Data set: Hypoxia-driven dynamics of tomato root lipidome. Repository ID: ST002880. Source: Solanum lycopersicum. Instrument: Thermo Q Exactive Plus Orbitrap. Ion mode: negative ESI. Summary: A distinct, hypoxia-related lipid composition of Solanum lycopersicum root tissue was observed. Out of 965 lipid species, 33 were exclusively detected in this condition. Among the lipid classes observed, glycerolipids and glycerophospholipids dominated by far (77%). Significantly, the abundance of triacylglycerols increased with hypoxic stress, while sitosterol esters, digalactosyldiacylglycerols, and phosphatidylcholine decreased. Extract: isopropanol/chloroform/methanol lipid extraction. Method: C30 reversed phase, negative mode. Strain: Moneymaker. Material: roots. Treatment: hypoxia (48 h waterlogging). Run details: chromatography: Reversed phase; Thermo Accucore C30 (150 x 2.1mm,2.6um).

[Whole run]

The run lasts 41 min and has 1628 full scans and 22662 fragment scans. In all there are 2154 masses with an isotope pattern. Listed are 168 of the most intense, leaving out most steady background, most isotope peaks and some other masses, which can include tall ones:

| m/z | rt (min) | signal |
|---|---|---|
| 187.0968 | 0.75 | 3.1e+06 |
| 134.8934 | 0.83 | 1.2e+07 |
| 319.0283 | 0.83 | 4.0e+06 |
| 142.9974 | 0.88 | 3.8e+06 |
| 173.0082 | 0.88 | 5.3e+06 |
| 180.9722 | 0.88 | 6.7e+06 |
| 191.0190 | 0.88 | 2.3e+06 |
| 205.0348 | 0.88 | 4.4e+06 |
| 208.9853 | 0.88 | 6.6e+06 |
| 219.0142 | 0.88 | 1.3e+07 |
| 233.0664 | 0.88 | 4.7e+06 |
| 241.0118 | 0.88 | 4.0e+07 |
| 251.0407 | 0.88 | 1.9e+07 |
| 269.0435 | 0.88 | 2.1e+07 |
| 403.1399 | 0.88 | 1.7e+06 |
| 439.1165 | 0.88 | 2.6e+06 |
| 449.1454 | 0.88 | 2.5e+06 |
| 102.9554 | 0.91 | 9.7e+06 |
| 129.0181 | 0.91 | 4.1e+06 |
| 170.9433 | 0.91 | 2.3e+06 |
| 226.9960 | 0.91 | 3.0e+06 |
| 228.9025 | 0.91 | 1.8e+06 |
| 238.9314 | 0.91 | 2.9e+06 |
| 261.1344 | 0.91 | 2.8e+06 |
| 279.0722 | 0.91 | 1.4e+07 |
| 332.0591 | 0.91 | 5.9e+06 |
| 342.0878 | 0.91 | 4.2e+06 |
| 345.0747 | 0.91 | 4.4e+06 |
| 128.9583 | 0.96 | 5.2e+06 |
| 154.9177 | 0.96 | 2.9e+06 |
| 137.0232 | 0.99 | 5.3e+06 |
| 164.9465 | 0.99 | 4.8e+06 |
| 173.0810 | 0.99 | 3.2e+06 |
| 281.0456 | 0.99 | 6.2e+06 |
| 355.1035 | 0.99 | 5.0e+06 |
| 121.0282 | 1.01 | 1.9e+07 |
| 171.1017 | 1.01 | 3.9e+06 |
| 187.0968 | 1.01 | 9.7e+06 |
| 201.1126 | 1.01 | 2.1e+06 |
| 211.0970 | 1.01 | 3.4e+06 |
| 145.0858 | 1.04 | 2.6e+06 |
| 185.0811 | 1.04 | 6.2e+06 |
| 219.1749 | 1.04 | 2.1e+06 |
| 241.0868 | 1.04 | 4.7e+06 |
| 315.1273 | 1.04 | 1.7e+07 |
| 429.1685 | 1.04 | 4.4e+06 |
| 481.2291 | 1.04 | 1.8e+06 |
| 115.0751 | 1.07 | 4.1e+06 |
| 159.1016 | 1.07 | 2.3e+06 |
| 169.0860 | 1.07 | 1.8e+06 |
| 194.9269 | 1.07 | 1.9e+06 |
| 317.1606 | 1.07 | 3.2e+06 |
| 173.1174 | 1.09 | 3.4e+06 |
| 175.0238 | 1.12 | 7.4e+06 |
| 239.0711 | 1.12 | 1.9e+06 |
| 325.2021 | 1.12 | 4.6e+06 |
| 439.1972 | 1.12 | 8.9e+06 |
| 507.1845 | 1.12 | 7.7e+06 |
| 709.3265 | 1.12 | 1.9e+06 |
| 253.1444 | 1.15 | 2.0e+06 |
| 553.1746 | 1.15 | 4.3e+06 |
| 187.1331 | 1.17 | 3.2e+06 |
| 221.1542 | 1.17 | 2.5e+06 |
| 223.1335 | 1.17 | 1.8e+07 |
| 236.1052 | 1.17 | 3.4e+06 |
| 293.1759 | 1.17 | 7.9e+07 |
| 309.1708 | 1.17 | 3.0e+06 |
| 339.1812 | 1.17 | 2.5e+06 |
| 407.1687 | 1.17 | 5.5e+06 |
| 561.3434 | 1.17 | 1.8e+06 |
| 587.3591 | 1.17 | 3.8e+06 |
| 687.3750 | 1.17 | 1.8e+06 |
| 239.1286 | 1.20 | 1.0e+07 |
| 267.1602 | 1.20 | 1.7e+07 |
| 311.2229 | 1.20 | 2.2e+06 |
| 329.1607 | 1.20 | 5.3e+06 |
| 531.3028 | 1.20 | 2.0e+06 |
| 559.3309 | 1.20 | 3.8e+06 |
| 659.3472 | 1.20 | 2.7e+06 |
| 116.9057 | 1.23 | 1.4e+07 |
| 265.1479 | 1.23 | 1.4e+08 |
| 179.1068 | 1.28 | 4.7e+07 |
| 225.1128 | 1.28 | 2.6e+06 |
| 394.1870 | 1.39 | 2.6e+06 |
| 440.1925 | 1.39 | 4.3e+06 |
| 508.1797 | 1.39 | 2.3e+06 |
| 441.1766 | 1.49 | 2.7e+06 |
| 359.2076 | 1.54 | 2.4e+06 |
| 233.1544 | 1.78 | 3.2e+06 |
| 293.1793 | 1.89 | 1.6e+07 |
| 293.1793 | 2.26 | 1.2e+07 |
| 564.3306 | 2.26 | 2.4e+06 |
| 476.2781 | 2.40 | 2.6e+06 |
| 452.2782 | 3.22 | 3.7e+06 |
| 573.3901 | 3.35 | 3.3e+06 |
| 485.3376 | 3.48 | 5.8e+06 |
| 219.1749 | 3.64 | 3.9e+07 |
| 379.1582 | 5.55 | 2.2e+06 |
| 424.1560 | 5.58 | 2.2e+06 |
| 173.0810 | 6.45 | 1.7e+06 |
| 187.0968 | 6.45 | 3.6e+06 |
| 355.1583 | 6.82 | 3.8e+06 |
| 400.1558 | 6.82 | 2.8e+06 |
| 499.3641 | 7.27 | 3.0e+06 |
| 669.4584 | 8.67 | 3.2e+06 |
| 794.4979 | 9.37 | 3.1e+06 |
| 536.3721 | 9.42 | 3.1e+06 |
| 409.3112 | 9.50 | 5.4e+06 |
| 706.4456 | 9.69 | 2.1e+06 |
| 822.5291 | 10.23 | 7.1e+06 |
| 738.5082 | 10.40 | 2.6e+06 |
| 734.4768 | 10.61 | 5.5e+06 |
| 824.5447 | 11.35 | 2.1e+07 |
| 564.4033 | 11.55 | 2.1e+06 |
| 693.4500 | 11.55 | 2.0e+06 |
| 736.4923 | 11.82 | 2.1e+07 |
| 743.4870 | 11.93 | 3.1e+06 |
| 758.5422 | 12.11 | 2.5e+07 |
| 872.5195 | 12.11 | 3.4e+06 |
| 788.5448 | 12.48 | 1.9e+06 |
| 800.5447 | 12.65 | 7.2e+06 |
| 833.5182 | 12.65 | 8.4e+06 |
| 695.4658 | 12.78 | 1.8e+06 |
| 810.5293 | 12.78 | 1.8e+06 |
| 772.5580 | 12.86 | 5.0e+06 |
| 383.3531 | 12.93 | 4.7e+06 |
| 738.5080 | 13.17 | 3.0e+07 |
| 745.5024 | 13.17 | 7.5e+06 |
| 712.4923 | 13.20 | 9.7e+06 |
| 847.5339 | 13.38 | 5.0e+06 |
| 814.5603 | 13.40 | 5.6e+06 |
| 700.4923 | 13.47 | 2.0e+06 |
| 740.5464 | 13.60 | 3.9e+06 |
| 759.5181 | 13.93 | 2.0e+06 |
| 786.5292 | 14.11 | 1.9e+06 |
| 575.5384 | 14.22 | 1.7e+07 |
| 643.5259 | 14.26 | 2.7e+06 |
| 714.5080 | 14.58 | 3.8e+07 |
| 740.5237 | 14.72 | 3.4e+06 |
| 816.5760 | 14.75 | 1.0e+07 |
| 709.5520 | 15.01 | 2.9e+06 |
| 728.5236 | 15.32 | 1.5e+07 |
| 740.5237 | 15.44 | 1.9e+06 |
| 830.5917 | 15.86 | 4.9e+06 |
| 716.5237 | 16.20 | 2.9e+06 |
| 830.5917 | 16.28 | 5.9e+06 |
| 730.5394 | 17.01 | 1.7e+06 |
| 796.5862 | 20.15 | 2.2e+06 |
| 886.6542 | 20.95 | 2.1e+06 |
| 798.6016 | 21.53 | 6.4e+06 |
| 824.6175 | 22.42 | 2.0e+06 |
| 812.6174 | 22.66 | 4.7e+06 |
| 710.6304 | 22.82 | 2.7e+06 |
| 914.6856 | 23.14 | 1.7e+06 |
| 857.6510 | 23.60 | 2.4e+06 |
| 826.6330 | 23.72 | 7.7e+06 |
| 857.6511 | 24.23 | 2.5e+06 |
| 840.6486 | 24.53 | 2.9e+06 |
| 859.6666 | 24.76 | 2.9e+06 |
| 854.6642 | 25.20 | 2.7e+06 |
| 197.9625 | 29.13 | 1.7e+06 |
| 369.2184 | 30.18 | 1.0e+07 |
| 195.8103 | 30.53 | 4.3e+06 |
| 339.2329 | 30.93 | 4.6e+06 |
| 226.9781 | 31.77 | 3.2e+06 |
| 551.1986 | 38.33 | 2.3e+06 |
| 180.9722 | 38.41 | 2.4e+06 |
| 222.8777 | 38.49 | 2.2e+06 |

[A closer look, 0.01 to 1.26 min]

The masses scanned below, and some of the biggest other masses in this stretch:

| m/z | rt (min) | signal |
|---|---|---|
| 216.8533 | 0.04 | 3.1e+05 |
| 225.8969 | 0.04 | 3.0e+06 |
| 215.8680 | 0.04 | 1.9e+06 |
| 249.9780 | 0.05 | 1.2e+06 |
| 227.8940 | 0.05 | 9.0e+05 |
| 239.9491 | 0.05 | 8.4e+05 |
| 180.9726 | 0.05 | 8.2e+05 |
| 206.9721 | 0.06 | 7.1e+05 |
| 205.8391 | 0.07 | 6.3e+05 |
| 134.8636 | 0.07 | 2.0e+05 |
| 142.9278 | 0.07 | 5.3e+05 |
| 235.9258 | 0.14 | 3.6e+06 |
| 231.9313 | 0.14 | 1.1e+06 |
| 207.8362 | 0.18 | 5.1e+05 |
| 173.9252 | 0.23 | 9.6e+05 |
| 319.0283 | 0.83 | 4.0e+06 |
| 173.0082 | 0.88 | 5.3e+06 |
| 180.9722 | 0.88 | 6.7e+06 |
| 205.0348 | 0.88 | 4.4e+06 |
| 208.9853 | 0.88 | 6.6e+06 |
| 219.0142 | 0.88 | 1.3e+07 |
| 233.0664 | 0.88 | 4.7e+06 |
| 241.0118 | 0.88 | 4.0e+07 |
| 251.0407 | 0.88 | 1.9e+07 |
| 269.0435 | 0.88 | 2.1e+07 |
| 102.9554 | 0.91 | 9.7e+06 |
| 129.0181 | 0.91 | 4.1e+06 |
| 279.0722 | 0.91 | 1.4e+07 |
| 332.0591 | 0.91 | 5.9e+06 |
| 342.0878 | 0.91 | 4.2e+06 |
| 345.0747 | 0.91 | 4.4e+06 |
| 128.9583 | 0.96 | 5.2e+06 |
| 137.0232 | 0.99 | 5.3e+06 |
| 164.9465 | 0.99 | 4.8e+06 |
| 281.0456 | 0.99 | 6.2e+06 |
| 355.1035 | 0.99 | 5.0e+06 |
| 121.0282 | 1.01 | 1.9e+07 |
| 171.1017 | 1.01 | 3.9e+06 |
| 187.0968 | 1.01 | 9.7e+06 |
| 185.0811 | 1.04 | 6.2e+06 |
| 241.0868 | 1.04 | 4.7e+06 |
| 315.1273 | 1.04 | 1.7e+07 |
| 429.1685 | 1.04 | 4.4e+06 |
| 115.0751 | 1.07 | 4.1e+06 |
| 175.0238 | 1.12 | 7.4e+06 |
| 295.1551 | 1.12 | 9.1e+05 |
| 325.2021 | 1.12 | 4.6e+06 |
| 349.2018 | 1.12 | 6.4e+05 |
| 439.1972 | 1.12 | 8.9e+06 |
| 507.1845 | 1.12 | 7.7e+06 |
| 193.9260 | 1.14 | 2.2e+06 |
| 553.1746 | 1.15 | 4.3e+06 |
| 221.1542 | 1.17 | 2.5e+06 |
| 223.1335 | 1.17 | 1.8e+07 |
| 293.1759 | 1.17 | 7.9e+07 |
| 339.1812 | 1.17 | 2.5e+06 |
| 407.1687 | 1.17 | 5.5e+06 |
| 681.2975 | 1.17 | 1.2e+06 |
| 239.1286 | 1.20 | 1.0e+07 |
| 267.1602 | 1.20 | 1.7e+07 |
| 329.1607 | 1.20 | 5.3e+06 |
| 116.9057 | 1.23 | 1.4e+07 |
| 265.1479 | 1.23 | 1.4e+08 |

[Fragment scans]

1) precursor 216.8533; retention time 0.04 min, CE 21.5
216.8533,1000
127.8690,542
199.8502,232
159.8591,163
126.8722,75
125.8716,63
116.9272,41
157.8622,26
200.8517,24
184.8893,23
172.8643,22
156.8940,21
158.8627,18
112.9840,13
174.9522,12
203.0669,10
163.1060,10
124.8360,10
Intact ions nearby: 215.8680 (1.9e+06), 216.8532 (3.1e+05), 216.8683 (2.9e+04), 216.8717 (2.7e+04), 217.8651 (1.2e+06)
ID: Reads as inorganic or metal-containing ion. (p = 0.80)

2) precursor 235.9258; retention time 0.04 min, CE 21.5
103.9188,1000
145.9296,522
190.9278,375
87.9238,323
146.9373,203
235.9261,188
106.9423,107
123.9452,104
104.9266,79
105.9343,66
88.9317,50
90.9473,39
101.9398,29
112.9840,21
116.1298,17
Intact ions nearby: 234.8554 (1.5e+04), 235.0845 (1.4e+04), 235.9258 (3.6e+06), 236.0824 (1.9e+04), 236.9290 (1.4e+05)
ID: Reads as inorganic or metal-containing ion. (p = 0.80)

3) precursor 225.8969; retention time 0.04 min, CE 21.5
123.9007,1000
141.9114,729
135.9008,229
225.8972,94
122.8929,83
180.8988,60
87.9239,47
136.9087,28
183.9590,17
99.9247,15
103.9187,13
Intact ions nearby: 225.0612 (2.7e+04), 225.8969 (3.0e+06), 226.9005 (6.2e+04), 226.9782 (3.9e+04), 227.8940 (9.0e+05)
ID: Reads as inorganic or metal-containing ion. (p = 0.80)

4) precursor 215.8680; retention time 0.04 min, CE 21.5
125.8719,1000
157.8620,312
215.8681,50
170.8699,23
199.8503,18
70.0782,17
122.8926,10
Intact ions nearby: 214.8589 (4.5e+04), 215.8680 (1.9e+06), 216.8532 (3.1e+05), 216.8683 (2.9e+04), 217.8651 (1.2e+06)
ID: Reads as inorganic or metal-containing ion. (p = 0.80)

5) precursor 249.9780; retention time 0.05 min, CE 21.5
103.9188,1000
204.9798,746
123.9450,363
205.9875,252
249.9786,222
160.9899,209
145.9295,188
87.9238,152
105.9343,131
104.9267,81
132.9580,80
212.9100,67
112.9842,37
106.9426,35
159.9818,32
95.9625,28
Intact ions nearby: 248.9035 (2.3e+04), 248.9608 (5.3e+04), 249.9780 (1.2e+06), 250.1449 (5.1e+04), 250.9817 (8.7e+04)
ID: Reads as inorganic or metal-containing ion. (p = 0.80)

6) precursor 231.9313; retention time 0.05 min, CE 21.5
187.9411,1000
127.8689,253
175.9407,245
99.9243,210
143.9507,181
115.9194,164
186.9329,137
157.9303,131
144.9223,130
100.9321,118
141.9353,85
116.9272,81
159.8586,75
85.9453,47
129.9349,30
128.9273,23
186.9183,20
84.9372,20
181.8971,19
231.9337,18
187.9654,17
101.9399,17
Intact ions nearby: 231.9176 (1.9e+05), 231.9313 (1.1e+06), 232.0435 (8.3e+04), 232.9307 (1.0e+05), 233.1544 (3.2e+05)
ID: Reads as inorganic or metal-containing ion. (p = 0.80)

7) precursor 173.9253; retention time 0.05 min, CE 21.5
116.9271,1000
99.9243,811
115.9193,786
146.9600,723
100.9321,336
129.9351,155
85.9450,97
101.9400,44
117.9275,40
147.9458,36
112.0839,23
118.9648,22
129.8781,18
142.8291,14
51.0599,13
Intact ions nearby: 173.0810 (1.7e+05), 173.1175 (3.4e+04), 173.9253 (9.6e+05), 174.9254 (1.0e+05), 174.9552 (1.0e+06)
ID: Reads as inorganic or metal-containing ion. (p = 0.80)

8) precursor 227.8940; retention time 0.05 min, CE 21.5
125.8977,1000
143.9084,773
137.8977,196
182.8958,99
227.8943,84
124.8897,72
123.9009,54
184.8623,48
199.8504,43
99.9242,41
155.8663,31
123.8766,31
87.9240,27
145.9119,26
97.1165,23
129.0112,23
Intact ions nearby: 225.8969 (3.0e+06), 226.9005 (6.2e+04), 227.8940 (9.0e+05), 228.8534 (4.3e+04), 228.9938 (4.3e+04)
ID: Reads as inorganic or metal-containing ion. (p = 0.80)

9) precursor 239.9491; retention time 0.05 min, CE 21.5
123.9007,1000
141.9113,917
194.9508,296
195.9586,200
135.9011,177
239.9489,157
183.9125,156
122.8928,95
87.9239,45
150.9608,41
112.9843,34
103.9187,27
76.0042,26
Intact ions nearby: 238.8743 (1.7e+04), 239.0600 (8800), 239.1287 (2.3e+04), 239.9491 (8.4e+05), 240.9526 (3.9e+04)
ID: Reads as inorganic or metal-containing ion. (p = 0.80)

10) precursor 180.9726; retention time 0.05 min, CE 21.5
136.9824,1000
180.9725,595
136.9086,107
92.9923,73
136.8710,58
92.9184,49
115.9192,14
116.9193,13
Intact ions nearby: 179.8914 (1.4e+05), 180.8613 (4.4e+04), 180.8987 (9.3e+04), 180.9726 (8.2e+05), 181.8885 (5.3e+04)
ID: Reads as inorganic or metal-containing ion. (p = 0.80)

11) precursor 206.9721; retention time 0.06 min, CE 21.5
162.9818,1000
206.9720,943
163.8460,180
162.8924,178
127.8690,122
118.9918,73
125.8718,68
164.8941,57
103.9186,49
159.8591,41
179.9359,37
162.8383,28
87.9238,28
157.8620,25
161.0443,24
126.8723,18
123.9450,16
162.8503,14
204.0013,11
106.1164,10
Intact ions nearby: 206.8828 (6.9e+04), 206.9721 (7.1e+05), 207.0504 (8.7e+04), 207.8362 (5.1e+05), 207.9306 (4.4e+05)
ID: Reads as inorganic or metal-containing ion. (p = 0.80)

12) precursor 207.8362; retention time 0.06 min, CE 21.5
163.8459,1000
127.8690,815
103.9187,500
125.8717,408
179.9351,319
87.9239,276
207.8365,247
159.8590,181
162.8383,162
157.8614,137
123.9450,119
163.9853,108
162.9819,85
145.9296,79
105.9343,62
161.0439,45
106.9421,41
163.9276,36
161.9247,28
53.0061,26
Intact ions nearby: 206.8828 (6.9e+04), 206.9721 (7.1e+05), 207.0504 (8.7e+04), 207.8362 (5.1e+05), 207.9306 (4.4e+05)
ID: Reads as inorganic or metal-containing ion. (p = 0.80) The spectrum may be mixed.

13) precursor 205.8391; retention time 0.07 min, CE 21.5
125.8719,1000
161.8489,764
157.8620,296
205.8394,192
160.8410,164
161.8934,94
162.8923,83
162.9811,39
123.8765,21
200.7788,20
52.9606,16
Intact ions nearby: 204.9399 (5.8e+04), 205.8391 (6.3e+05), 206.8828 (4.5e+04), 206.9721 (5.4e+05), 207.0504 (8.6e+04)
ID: Reads as inorganic or metal-containing ion. (p = 0.80)

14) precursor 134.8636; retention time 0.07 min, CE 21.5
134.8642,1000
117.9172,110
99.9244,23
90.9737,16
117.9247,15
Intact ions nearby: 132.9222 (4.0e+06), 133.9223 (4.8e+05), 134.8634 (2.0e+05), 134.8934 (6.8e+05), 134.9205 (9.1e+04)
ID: Reads as inorganic or metal-containing ion. This scan alone may not settle the call. (p = 0.78) The spectrum may be mixed.

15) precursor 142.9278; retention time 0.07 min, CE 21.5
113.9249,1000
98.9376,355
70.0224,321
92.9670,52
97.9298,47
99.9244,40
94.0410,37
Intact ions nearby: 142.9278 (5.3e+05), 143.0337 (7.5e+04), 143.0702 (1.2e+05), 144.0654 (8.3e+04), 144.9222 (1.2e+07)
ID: Reads as inorganic or metal-containing ion. (p = 0.80)

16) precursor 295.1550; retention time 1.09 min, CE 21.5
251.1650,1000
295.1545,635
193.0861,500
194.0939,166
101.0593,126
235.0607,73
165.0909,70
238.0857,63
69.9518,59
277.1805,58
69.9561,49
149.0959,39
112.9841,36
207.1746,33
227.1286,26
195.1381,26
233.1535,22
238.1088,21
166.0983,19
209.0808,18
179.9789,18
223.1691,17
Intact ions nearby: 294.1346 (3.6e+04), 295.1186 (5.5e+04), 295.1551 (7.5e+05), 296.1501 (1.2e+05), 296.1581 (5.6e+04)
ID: Ion C16H23O5-, likely [M-H]- of C16H24O5; structure open. (p = 0.93).
Annotated peaks: 295.1545 precursor | 251.1650 C15H23O3- | 194.0939 C11H14O3-• | 193.0861 C11H13O3-
Ranked candidates for C16H24O5 [M-H]-: CC(C)C1OC(=O)C2C1C1CCC2(OC(=O)C(C)(C)C)O1, p=0.07 | CC(C)CCC(=O)C1(O)CC(=O)C(C(=O)CC(C)C)=C1O, p=0.05 | CC1=C(O)C(O)(CC(C)C)C(=O)C(C(=O)CC(C)C)=C1O (in silico), p=0.04 | CC(C)CCC1=C(O)C(O)C(=O)C(C(=O)CC(C)C)=C1O, p=0.03 | something else, p=0.81

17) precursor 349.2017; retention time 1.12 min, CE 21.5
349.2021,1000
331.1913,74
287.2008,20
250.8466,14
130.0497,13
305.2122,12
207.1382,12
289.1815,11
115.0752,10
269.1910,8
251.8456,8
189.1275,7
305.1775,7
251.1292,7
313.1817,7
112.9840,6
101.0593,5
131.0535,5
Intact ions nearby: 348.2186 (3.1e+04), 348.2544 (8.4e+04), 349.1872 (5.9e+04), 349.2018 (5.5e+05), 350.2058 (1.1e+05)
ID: Composition C20H29O5-; not identified further. (p = 0.99).
Annotated peaks: 349.2021 precursor | 331.1913 C20H27O4- | 305.2122 C19H29O3- | 289.1815 C18H25O3- | 287.2008 C19H27O2- | 269.1910 C19H25O- | 251.1292 C14H19O4- | 207.1382 C13H19O2- | 189.1275 C13H17O-

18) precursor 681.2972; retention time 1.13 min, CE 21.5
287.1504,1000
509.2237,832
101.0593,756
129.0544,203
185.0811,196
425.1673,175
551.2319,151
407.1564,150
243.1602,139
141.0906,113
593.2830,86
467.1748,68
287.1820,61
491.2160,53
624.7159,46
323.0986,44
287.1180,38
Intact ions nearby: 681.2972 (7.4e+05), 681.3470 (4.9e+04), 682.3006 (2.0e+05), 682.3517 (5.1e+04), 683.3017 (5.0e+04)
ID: Ion C30H49O17-, likely [M+HCOO]- of C29H48O15; structure open. (p = 0.99).
Annotated peaks: 509.2237 C22H37O13- | 425.1673 C17H29O12- | 407.1564 C17H27O11- | 323.0986 C12H19O10- | 287.1504 C14H23O6- | 243.1602 C13H23O4- | 185.0811 C9H13O4-
Ranked candidates for C29H48O15 [M+HCOO]-: CCC(C)C(=O)OC1C(CO)OC(OC2(CO)OC(COC(C)=O)C(O)C2O)C(OC(=O)C(C)CC)C1OC(=O)C(C)CC, p=0.07 | CCCCC(=O)OC1C(CO)OC(OC2(CO)OC(CO)C(OC(C)=O)C2O)C(OC(=O)CCCC)C1OC(=O)CCCC, p=0.05 | CCC(C)C(=O)OC1C(COC(C)=O)OC(OC2(CO)OC(CO)C(O)C2O)C(OC(=O)C(C)CC)C1OC(=O)C(C)CC (in silico), p=0.03 | something else, p=0.85

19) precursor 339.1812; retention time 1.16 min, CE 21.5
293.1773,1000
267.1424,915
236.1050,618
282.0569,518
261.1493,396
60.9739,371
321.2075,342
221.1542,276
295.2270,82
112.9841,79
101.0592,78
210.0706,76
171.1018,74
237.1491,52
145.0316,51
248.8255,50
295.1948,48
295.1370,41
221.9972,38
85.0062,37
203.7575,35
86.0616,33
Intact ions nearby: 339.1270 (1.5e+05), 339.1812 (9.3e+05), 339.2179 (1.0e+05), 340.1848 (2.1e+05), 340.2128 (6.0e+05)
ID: Composition C18H27O6-; not identified further. This scan alone may not settle the call.

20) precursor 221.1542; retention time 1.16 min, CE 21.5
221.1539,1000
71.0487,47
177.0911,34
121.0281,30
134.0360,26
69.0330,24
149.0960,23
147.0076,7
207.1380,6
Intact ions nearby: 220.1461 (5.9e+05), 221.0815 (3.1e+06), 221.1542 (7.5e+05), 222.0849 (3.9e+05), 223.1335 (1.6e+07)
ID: Elutes with scan 19, whose fragments include this mass, so it may be a piece formed before the scan. Without that clue: Tentative composition C14H21O2-. This scan alone may not settle the call. The spectrum may be mixed.

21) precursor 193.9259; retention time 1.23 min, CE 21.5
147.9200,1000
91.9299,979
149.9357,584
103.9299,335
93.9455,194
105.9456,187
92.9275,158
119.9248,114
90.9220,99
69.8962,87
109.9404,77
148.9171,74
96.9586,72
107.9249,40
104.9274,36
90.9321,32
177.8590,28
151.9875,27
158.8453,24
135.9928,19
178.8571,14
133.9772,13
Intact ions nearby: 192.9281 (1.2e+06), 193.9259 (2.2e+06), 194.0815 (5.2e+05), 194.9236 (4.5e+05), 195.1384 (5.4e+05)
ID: Reads as inorganic or metal-containing ion. (p = 0.80)

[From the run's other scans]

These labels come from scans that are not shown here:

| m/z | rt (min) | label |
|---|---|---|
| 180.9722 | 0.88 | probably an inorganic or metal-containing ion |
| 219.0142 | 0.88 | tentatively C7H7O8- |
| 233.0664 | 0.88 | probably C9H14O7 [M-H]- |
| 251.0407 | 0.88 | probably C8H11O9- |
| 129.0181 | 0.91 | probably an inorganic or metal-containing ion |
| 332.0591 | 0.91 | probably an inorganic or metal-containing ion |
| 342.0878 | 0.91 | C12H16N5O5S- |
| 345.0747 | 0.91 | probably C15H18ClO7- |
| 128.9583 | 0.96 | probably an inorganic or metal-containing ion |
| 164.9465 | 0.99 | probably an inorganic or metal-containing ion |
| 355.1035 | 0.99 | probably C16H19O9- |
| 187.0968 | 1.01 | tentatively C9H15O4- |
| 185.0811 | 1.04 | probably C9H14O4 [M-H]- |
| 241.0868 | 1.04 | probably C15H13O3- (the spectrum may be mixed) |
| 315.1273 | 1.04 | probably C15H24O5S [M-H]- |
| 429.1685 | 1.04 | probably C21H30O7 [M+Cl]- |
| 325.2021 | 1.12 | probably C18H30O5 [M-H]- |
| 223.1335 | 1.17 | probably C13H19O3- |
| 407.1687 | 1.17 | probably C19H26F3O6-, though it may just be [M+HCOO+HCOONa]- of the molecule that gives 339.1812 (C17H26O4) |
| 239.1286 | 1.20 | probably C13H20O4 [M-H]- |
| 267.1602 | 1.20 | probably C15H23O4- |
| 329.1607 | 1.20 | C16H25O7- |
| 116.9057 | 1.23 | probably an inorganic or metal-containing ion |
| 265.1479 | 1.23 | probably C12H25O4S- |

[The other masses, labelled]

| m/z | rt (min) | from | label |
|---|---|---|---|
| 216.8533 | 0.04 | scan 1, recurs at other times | probably an inorganic or metal-containing ion (perhaps background, or a peak's tail) |
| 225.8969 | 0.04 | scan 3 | probably an inorganic or metal-containing ion |
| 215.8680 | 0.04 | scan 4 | probably an inorganic or metal-containing ion |
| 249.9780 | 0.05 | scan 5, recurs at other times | probably an inorganic or metal-containing ion (perhaps background, or a peak's tail) |
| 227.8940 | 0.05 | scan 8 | probably an inorganic or metal-containing ion |
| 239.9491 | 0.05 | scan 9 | probably an inorganic or metal-containing ion |
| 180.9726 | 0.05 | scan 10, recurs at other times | probably an inorganic or metal-containing ion (perhaps background, or a peak's tail) |
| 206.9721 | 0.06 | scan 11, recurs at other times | probably an inorganic or metal-containing ion (perhaps background, or a peak's tail) |
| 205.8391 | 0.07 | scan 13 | probably an inorganic or metal-containing ion |
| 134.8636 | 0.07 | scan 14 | probably an inorganic or metal-containing ion |
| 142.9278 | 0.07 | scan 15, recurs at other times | probably an inorganic or metal-containing ion (perhaps background, or a peak's tail) |
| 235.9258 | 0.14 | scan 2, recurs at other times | probably an inorganic or metal-containing ion (perhaps background, or a peak's tail) |
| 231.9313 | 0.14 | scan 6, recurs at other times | probably an inorganic or metal-containing ion (perhaps background, or a peak's tail) |
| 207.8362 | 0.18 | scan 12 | probably an inorganic or metal-containing ion |
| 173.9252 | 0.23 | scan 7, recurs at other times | probably an inorganic or metal-containing ion (perhaps background, or a peak's tail) |
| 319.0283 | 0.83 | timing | probably [M+HCOO+HCOONa]- of the molecule that gives 251.0407 (C7H10O7) |
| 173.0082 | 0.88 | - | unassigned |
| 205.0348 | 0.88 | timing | probably [M-H]- of the molecule that gives 251.0407 (C7H10O7) |
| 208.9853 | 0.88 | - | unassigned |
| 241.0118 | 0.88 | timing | probably [M+Cl]- of the molecule that gives 251.0407 (C7H10O7) |
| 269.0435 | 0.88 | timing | probably [M+Cl]- of the molecule that gives 233.0664 (C9H14O7) |
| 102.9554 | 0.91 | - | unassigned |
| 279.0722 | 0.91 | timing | probably [M+HCOO]- of the molecule that gives 233.0664 (C9H14O7) |
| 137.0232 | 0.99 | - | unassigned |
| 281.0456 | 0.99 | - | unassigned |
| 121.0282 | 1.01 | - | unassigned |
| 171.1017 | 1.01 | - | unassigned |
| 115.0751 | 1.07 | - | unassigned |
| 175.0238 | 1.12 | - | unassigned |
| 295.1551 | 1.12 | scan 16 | probably C16H24O5 [M-H]- |
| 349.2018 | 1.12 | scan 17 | C20H29O5- |
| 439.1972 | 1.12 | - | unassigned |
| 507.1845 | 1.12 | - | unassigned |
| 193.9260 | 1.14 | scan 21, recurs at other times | probably an inorganic or metal-containing ion (perhaps background, or a peak's tail) |
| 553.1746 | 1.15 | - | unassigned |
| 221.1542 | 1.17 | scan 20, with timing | C14H21O2-, probably an in-source fragment of the molecule that gives 339.1812 (C17H26O4) |
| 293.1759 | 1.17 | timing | probably [M-H]- of the molecule that gives 339.1812 (C17H26O4) |
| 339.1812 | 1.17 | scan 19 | probably C18H27O6-, which with 293.1759 and 221.1542 fits [M+HCOO]- of C17H26O4 |
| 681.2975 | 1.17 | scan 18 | probably C29H48O15 [M+HCOO]- |

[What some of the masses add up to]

- At 0.88 min, 3 masses probably come from one molecule, C9H14O7: 233.0664 [M-H]-, 279.0722 [M+HCOO]- and 269.0435 [M+Cl]-.
- At 0.88 min, 4 masses probably come from one molecule, C7H10O7: 251.0407 [M+HCOO]-, 205.0348 [M-H]-, 241.0118 [M+Cl]- and 319.0283 [M+HCOO+HCOONa]-.
- At 1.17 min, 3 masses probably come from one molecule, C17H26O4: 339.1812 [M+HCOO]-, 293.1759 [M-H]- and 221.1542 fragment.